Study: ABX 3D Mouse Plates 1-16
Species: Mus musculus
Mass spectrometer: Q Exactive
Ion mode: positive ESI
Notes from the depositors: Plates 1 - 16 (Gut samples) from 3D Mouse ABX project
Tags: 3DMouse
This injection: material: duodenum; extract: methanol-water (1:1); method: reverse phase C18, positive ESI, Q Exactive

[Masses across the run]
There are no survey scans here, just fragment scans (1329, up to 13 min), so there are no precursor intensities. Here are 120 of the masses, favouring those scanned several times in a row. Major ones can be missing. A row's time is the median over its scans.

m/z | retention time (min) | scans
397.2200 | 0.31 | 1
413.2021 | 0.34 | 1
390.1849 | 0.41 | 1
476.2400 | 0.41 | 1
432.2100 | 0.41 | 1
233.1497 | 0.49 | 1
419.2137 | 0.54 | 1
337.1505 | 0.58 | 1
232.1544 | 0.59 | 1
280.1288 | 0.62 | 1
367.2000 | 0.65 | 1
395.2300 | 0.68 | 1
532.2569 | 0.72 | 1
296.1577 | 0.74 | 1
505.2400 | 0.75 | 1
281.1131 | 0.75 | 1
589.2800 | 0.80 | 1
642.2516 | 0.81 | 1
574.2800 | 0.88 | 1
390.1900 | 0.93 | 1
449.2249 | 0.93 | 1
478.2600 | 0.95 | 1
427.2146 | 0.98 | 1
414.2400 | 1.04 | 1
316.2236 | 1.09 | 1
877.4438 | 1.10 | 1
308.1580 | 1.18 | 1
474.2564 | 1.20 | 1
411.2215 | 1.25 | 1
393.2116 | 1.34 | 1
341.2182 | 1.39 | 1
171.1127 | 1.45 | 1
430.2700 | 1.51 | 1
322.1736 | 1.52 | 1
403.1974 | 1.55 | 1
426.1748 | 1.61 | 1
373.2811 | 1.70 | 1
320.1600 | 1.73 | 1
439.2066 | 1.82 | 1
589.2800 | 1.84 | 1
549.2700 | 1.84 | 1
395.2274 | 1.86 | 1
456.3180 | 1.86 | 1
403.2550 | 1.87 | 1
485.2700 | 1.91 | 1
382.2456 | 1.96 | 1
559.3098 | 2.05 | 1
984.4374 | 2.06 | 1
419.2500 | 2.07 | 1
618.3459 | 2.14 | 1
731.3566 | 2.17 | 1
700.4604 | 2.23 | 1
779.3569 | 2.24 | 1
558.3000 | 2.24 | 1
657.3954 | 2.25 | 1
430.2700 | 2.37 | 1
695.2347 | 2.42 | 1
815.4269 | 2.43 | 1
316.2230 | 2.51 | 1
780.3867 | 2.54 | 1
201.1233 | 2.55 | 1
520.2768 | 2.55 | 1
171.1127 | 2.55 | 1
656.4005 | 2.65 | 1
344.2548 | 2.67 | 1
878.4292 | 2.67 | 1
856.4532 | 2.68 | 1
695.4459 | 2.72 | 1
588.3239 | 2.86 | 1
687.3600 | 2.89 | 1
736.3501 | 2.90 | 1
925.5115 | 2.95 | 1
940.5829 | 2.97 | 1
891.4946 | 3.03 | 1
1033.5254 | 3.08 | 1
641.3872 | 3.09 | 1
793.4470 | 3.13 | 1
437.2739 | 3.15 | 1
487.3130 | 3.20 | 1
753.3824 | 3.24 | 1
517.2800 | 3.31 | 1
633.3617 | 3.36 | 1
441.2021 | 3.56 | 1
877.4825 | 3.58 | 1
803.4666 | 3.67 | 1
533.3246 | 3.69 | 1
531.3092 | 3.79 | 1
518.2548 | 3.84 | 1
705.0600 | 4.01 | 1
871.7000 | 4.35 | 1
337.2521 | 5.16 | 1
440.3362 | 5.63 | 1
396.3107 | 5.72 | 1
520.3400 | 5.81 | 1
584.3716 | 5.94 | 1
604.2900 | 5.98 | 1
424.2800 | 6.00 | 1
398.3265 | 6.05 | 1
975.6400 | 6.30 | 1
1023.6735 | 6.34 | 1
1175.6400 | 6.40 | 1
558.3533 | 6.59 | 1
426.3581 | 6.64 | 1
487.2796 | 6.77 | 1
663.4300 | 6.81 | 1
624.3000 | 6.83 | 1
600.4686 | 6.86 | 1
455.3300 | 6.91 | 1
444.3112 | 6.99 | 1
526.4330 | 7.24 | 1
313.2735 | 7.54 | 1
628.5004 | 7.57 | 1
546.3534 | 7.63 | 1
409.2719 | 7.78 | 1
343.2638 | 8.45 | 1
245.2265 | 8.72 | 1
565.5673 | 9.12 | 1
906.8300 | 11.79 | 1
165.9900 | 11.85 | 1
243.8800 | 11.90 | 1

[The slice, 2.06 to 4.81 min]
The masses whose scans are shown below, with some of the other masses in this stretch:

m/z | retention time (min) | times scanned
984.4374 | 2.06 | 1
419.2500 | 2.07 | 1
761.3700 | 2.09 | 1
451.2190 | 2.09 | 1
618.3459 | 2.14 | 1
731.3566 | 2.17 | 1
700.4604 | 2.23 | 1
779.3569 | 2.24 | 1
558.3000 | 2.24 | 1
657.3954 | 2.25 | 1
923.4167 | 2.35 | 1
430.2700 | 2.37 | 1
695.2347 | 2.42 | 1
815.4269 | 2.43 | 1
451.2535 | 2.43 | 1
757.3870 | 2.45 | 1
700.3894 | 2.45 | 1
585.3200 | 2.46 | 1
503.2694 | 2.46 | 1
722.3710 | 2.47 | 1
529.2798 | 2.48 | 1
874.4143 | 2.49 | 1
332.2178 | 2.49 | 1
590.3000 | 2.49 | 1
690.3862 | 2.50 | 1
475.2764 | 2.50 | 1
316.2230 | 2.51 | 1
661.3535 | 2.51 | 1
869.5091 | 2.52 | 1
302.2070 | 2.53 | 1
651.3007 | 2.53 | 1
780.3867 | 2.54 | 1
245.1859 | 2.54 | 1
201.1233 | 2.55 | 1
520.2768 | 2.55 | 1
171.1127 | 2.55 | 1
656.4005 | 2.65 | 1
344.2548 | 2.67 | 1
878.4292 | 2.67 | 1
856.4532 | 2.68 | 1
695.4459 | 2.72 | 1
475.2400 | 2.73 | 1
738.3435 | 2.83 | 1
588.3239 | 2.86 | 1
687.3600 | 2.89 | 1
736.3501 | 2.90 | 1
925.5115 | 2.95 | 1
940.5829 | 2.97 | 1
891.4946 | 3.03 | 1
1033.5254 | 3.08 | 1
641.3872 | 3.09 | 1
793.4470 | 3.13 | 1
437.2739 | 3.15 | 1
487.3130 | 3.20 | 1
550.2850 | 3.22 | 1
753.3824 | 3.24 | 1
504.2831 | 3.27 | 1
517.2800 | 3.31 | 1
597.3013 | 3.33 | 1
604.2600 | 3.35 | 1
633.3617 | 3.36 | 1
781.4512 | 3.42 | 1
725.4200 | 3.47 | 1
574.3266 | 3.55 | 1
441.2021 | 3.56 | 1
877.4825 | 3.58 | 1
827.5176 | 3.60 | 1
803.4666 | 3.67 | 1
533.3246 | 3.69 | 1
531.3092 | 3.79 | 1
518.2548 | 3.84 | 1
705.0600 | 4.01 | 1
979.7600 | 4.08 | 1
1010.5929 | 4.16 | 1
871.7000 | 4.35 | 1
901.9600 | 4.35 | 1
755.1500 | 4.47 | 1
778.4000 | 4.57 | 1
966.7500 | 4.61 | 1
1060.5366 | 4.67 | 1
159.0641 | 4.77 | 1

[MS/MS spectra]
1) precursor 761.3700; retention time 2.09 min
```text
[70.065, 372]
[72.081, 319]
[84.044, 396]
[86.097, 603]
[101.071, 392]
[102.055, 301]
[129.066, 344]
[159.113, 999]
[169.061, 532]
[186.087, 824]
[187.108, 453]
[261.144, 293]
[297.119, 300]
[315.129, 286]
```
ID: Fragments with one fitting formula: 169.061 C7H9N2O3+, 159.113 C7H15N2O2+, 101.071 C4H9N2O+, 86.097 C5H12N+, 84.044 C4H6NO+. Commonly read as 86.097 (leucine or isoleucine immonium), 84.044 (glutamate or glutamine fragment), though other structures fit.

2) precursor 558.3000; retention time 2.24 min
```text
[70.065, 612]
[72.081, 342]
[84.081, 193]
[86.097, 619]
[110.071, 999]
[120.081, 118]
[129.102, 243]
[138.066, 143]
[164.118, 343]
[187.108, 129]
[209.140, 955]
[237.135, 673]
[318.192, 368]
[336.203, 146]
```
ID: Fragments with one fitting formula: 164.118 C9H14N3+, 110.071 C5H8N3+, 86.097 C5H12N+, 72.081 C4H10N+, 70.065 C4H8N+. Commonly read as 110.071 (histidine immonium), 86.097 (leucine or isoleucine immonium), 70.065 (proline immonium), though other structures fit.

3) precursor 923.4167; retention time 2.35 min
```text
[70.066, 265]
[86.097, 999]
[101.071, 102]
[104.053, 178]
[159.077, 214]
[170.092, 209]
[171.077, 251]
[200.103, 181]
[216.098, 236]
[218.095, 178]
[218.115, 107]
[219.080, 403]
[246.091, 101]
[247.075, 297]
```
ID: Fragments with one fitting formula: 171.077 C7H11N2O3+, 170.092 C7H12N3O2+, 159.077 C6H11N2O3+, 86.097 C5H12N+, 70.066 C4H8N+. Commonly read as 86.097 (leucine or isoleucine immonium), 70.066 (proline immonium), though other structures fit.

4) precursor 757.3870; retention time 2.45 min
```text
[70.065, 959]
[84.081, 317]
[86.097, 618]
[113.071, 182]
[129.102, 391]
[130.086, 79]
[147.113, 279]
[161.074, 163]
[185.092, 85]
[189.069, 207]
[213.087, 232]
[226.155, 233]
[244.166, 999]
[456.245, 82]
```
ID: Best ion formula, uncertain: C36H53N8O10+. Another ion of the same compound would help confirm this.

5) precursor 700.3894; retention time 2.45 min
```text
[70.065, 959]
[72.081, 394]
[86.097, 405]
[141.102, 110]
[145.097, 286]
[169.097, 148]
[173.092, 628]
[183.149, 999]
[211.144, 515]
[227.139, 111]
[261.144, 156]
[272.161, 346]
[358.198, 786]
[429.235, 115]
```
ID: Likely formula C31H53N7O11 ([M+H]+, ion C31H54N7O11+).
Chance of each structure for C31H53N7O11 [M+H]+:
CC(C)CC(NC(=O)C1CCCN1C(=O)C(C)NC(=O)C(NC(=O)C(C)NC(=O)C(N)C(C)O)C(C)C)C(=O)NC(CCC(=O)O)C(=O)O (in silico) 13%
none of these 87%

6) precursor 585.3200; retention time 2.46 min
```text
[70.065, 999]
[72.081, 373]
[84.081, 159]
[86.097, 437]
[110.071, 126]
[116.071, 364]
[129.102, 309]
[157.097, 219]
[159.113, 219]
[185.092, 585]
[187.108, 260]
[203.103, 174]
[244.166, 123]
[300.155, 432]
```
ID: Candidate ion formulas, none certain: C21H45N8O11+, score 0.09. Fragments with one fitting formula: 159.113 C7H15N2O2+, 116.071 C5H10NO2+, 86.097 C5H12N+, 72.081 C4H10N+, 70.065 C4H8N+. Commonly read as 86.097 (leucine or isoleucine immonium), 70.065 (proline immonium), though other structures fit.

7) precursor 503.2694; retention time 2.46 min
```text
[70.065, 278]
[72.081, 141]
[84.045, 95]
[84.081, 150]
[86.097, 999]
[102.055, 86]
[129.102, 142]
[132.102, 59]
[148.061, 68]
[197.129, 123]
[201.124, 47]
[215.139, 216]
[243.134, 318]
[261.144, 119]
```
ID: Best ion formula, uncertain: C22H39N4O9+.

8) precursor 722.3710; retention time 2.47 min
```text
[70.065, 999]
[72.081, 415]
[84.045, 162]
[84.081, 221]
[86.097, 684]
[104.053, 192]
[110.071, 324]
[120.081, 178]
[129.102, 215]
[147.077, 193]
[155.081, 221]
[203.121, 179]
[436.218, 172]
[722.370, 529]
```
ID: Elutes with scan 5, and together they fit one molecule, C31H53N7O11, as [M+H]+ there and [M+Na]+ here. So this ion is probably C31H53N7NaO11+.

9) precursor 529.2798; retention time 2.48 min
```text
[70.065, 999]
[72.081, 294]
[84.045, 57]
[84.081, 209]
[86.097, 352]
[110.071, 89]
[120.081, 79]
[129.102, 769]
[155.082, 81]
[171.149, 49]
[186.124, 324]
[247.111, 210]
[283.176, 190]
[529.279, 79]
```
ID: Likely formula C23H40N6O6S ([M+H]+, ion C23H41N6O6S+). Class: Polypeptides.
Chance of each structure for C23H40N6O6S [M+H]+:
CSCCC(NC(=O)C1CCCN1C(=O)C(CCCCN)NC(=O)CNC(=O)C1CCCN1)C(=O)O (in silico) 17%
none of these 83%

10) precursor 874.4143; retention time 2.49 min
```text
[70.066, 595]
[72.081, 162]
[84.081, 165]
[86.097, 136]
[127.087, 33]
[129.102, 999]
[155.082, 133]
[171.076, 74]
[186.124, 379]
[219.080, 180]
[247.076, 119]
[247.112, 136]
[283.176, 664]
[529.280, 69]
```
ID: Fragments with one fitting formula: 155.082 C7H11N2O2+, 86.097 C5H12N+, 84.081 C5H10N+, 72.081 C4H10N+, 70.066 C4H8N+. Commonly read as 84.081 (lysine or pipecolate immonium), 70.066 (proline immonium), though other structures fit.

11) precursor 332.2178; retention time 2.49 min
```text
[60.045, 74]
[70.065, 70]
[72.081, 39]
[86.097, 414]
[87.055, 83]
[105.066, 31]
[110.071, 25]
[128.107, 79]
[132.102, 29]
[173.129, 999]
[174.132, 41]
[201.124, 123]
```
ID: Likely formula C15H29N3O5 ([M+H]+, ion C15H30N3O5+). Class: Carboxylic acids and derivatives.
Chance of each structure for C15H29N3O5 [M+H]+:
Ser-Ile-Ile, CCC(C)C(NC(=O)C(NC(=O)C(N)CO)C(C)CC)C(=O)O 16%
Ser-Ile-Leu, CCC(C)C(NC(=O)C(N)CO)C(=O)NC(CC(C)C)C(=O)O 10%
Ser-Leu-Leu, CC(C)CC(NC(=O)C(CC(C)C)NC(=O)C(N)CO)C(=O)O 4%
Ser-Leu-Ile, CCC(C)C(NC(=O)C(CC(C)C)NC(=O)C(N)CO)C(=O)O 4%
none of these 66%

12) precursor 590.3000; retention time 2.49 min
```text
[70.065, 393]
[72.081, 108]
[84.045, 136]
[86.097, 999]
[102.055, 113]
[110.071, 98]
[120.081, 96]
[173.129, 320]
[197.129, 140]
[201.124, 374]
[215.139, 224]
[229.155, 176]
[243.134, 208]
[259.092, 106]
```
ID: Best ion formula, uncertain: C29H44N5O6S+. This spectrum alone may not be enough to confirm it.

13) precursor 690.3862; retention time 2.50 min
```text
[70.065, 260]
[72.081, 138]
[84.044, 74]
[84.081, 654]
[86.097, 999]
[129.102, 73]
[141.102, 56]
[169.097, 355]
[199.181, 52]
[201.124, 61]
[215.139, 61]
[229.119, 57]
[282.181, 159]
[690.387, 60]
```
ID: Fragments with one fitting formula: 169.097 C8H13N2O2+, 86.097 C5H12N+, 84.081 C5H10N+, 72.081 C4H10N+, 70.065 C4H8N+. Commonly read as 86.097 (leucine or isoleucine immonium), 84.081 (lysine or pipecolate immonium), 70.065 (proline immonium), though other structures fit.

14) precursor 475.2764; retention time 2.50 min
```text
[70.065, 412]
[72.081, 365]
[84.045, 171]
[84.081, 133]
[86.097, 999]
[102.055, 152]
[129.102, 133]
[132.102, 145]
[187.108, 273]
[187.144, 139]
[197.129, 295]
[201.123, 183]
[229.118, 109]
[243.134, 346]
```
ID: Likely formula C21H38N4O8 ([M+H]+, ion C21H39N4O8+).

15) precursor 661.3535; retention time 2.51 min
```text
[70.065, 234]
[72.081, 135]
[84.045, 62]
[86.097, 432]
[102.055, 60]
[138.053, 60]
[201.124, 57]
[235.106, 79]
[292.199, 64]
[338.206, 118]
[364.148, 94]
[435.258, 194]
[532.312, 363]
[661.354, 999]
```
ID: Best ion formula, uncertain: C30H50N6NaO9+.

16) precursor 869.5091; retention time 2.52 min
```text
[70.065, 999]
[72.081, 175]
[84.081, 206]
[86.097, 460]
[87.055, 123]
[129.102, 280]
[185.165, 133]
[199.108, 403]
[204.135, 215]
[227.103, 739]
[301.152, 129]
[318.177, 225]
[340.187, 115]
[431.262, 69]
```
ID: Best ion formula, uncertain: C39H69N10O12+.

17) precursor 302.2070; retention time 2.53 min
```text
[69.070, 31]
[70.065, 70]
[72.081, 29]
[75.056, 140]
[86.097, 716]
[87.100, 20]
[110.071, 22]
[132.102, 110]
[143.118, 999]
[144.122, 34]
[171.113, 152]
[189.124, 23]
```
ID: Likely formula C14H27N3O4 ([M+H]+, ion C14H28N3O4+).
Chance of each structure for C14H27N3O4 [M+H]+:
Gly-Ile-Ile, CCC(C)C(NC(=O)C(NC(=O)CN)C(C)CC)C(=O)O 17%
Gly-Leu-Ile, CCC(C)C(NC(=O)C(CC(C)C)NC(=O)CN)C(=O)O 5%
Gly-Ile-Leu, CCC(C)C(NC(=O)CN)C(=O)NC(CC(C)C)C(=O)O 4%
none of these 74%

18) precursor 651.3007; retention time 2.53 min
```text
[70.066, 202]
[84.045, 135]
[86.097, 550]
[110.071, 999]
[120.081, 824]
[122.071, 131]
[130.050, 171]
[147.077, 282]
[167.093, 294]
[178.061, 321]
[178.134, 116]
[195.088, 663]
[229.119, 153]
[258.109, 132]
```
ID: Fragments with one fitting formula: 167.093 C7H11N4O+, 147.077 C5H11N2O3+, 120.081 C8H10N+, 110.071 C5H8N3+, 86.097 C5H12N+. Commonly read as 120.081 (phenylalanine immonium), 110.071 (histidine immonium), 86.097 (leucine or isoleucine immonium), though other structures fit.

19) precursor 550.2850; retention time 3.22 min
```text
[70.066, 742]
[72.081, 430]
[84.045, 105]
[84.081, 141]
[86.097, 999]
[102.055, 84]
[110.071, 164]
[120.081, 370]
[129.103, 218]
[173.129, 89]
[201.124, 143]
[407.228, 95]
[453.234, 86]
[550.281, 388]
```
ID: Fragments with one fitting formula: 120.081 C8H10N+, 110.071 C5H8N3+, 86.097 C5H12N+, 72.081 C4H10N+, 70.066 C4H8N+. Commonly read as 120.081 (phenylalanine immonium), 110.071 (histidine immonium), 86.097 (leucine or isoleucine immonium), though other structures fit.

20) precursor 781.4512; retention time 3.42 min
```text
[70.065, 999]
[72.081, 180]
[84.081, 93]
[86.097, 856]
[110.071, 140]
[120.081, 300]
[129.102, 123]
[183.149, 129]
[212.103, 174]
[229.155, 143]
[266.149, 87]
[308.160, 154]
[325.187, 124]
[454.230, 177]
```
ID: Fragments with one fitting formula: 120.081 C8H10N+, 110.071 C5H8N3+, 86.097 C5H12N+, 72.081 C4H10N+, 70.065 C4H8N+. Commonly read as 120.081 (phenylalanine immonium), 86.097 (leucine or isoleucine immonium), 70.065 (proline immonium), though other structures fit.

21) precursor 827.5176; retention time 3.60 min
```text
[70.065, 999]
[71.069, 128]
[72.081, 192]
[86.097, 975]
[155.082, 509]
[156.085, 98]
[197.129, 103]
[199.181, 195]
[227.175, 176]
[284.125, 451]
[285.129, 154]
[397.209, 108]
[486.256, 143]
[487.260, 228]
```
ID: Fragments with one fitting formula: 155.082 C7H11N2O2+, 86.097 C5H12N+, 72.081 C4H10N+, 70.065 C4H8N+. Commonly read as 86.097 (leucine or isoleucine immonium), 70.065 (proline immonium), though other structures fit.

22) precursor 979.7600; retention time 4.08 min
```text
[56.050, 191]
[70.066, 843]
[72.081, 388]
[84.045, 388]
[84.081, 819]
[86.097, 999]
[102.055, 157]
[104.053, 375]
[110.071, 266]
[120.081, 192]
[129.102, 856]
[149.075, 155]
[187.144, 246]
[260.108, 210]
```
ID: Fragments with one fitting formula: 86.097 C5H12N+, 84.081 C5H10N+, 84.045 C4H6NO+, 72.081 C4H10N+, 70.066 C4H8N+. Commonly read as 86.097 (leucine or isoleucine immonium), 84.081 (lysine or pipecolate immonium), 84.045 (glutamate or glutamine fragment), though other structures fit.

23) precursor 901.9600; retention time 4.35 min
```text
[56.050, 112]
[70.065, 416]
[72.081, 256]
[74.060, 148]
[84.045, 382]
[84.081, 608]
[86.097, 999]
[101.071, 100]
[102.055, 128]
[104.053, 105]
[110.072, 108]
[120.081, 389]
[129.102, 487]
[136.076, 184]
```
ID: Fragments with one fitting formula: 120.081 C8H10N+, 86.097 C5H12N+, 84.081 C5H10N+, 84.045 C4H6NO+, 70.065 C4H8N+. Commonly read as 120.081 (phenylalanine immonium), 86.097 (leucine or isoleucine immonium), 84.081 (lysine or pipecolate immonium), though other structures fit.

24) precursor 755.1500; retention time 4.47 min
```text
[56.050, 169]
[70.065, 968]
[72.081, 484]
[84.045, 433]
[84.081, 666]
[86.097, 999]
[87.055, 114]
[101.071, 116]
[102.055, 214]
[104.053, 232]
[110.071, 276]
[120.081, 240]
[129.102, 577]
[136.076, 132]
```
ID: Fragments with one fitting formula: 86.097 C5H12N+, 84.081 C5H10N+, 84.045 C4H6NO+, 72.081 C4H10N+, 70.065 C4H8N+. Commonly read as 86.097 (leucine or isoleucine immonium), 84.081 (lysine or pipecolate immonium), 84.045 (glutamate or glutamine fragment), though other structures fit.

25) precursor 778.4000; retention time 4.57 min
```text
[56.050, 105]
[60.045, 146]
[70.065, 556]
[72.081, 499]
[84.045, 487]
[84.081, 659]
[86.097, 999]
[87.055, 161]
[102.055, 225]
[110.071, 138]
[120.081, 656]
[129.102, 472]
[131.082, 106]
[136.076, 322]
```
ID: Fragments with one fitting formula: 120.081 C8H10N+, 86.097 C5H12N+, 84.081 C5H10N+, 72.081 C4H10N+, 70.065 C4H8N+. Commonly read as 120.081 (phenylalanine immonium), 86.097 (leucine or isoleucine immonium), 84.081 (lysine or pipecolate immonium), though other structures fit.

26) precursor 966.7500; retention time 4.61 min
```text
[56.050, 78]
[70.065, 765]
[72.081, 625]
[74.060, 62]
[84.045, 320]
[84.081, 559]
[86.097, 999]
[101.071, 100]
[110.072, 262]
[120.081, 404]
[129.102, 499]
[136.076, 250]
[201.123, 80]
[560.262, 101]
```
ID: Fragments with one fitting formula: 120.081 C8H10N+, 86.097 C5H12N+, 84.081 C5H10N+, 72.081 C4H10N+, 70.065 C4H8N+. Commonly read as 120.081 (phenylalanine immonium), 86.097 (leucine or isoleucine immonium), 84.081 (lysine or pipecolate immonium), though other structures fit.

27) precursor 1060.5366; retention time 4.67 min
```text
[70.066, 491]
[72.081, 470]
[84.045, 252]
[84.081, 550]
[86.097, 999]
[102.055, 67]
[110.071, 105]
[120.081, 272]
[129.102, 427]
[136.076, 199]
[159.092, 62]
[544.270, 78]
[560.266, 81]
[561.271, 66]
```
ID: Fragments with one fitting formula: 120.081 C8H10N+, 86.097 C5H12N+, 84.081 C5H10N+, 72.081 C4H10N+, 70.066 C4H8N+. Commonly read as 120.081 (phenylalanine immonium), 86.097 (leucine or isoleucine immonium), 84.081 (lysine or pipecolate immonium), though other structures fit.

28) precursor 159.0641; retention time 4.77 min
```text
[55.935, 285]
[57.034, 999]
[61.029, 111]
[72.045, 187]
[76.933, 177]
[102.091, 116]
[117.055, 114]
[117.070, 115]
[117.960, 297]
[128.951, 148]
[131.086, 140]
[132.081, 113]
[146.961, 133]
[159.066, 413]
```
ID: Precursor loses C2H2O to 117.055. Fragments with one fitting formula: 117.055 C5H9O3+, 61.029 C2H5O2+, 57.034 C3H5O+.

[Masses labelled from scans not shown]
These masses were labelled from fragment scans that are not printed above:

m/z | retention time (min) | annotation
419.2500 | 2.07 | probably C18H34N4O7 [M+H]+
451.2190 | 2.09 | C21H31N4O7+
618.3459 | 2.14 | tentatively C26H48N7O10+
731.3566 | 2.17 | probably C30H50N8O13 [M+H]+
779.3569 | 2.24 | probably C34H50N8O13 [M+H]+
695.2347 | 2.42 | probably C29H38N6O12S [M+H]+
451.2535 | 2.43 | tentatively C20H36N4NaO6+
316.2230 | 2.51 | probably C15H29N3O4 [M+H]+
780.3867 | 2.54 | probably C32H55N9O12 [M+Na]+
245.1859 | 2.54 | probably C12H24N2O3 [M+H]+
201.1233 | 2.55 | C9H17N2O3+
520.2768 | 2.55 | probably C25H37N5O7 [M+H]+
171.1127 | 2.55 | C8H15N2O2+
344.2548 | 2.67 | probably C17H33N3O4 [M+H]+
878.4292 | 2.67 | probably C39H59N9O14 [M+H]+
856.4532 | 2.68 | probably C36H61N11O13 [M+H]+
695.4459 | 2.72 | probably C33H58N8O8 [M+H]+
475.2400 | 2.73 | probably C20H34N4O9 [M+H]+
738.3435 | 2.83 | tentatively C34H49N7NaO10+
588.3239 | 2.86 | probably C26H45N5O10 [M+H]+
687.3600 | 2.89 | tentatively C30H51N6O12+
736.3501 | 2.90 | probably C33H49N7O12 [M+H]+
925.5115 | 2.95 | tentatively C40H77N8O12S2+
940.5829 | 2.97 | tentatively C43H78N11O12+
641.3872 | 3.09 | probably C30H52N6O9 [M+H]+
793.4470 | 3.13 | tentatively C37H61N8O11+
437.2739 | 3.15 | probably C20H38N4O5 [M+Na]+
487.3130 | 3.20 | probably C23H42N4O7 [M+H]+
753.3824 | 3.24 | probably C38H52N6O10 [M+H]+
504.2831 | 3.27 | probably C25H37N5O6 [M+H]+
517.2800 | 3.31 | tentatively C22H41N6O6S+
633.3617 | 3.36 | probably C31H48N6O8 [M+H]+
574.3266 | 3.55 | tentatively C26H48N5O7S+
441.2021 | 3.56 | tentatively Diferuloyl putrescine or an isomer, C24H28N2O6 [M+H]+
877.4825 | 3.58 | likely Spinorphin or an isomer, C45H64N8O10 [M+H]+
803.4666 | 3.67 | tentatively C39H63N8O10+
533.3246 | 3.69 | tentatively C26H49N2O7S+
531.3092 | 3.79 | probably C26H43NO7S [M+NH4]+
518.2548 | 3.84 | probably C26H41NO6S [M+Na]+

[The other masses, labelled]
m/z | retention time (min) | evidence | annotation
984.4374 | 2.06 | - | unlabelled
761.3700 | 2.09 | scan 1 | unlabelled
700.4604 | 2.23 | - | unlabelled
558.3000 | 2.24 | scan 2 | unlabelled
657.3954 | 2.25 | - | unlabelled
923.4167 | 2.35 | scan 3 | unlabelled
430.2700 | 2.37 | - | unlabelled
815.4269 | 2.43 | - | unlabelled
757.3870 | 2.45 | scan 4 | tentatively C36H53N8O10+
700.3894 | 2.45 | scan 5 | probably C31H53N7O11 [M+H]+
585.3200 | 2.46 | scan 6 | unlabelled
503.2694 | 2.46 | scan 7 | tentatively C22H39N4O9+
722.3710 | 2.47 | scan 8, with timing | probably [M+Na]+ of the molecule that gives 700.3894 (C31H53N7O11)
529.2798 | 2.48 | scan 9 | probably C23H40N6O6S [M+H]+
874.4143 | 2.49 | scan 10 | unlabelled
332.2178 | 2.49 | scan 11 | probably C15H29N3O5 [M+H]+
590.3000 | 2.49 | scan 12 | tentatively C29H44N5O6S+
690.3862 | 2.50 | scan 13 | unlabelled
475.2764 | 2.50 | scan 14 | probably C21H38N4O8 [M+H]+
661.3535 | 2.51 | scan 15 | tentatively C30H50N6NaO9+
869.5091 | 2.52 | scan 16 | tentatively C39H69N10O12+
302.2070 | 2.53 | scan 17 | probably C14H27N3O4 [M+H]+
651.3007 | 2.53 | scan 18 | unlabelled
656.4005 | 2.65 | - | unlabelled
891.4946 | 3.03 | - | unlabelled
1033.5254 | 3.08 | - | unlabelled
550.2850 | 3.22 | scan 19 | unlabelled
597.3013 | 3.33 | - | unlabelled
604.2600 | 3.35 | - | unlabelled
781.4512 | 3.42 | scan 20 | unlabelled
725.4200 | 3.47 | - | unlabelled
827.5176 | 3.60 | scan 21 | unlabelled
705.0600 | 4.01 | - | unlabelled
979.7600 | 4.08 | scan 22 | unlabelled
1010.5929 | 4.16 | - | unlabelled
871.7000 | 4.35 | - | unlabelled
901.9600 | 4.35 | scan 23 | unlabelled
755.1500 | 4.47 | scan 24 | unlabelled
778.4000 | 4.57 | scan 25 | unlabelled
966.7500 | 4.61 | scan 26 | unlabelled
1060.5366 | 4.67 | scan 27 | unlabelled
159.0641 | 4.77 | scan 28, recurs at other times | unlabelled (perhaps background, or a peak's tail)

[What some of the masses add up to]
- At 2.45 min, 2 masses probably come from one molecule, C31H53N7O11: 700.3894 [M+H]+ and 722.3710 [M+Na]+.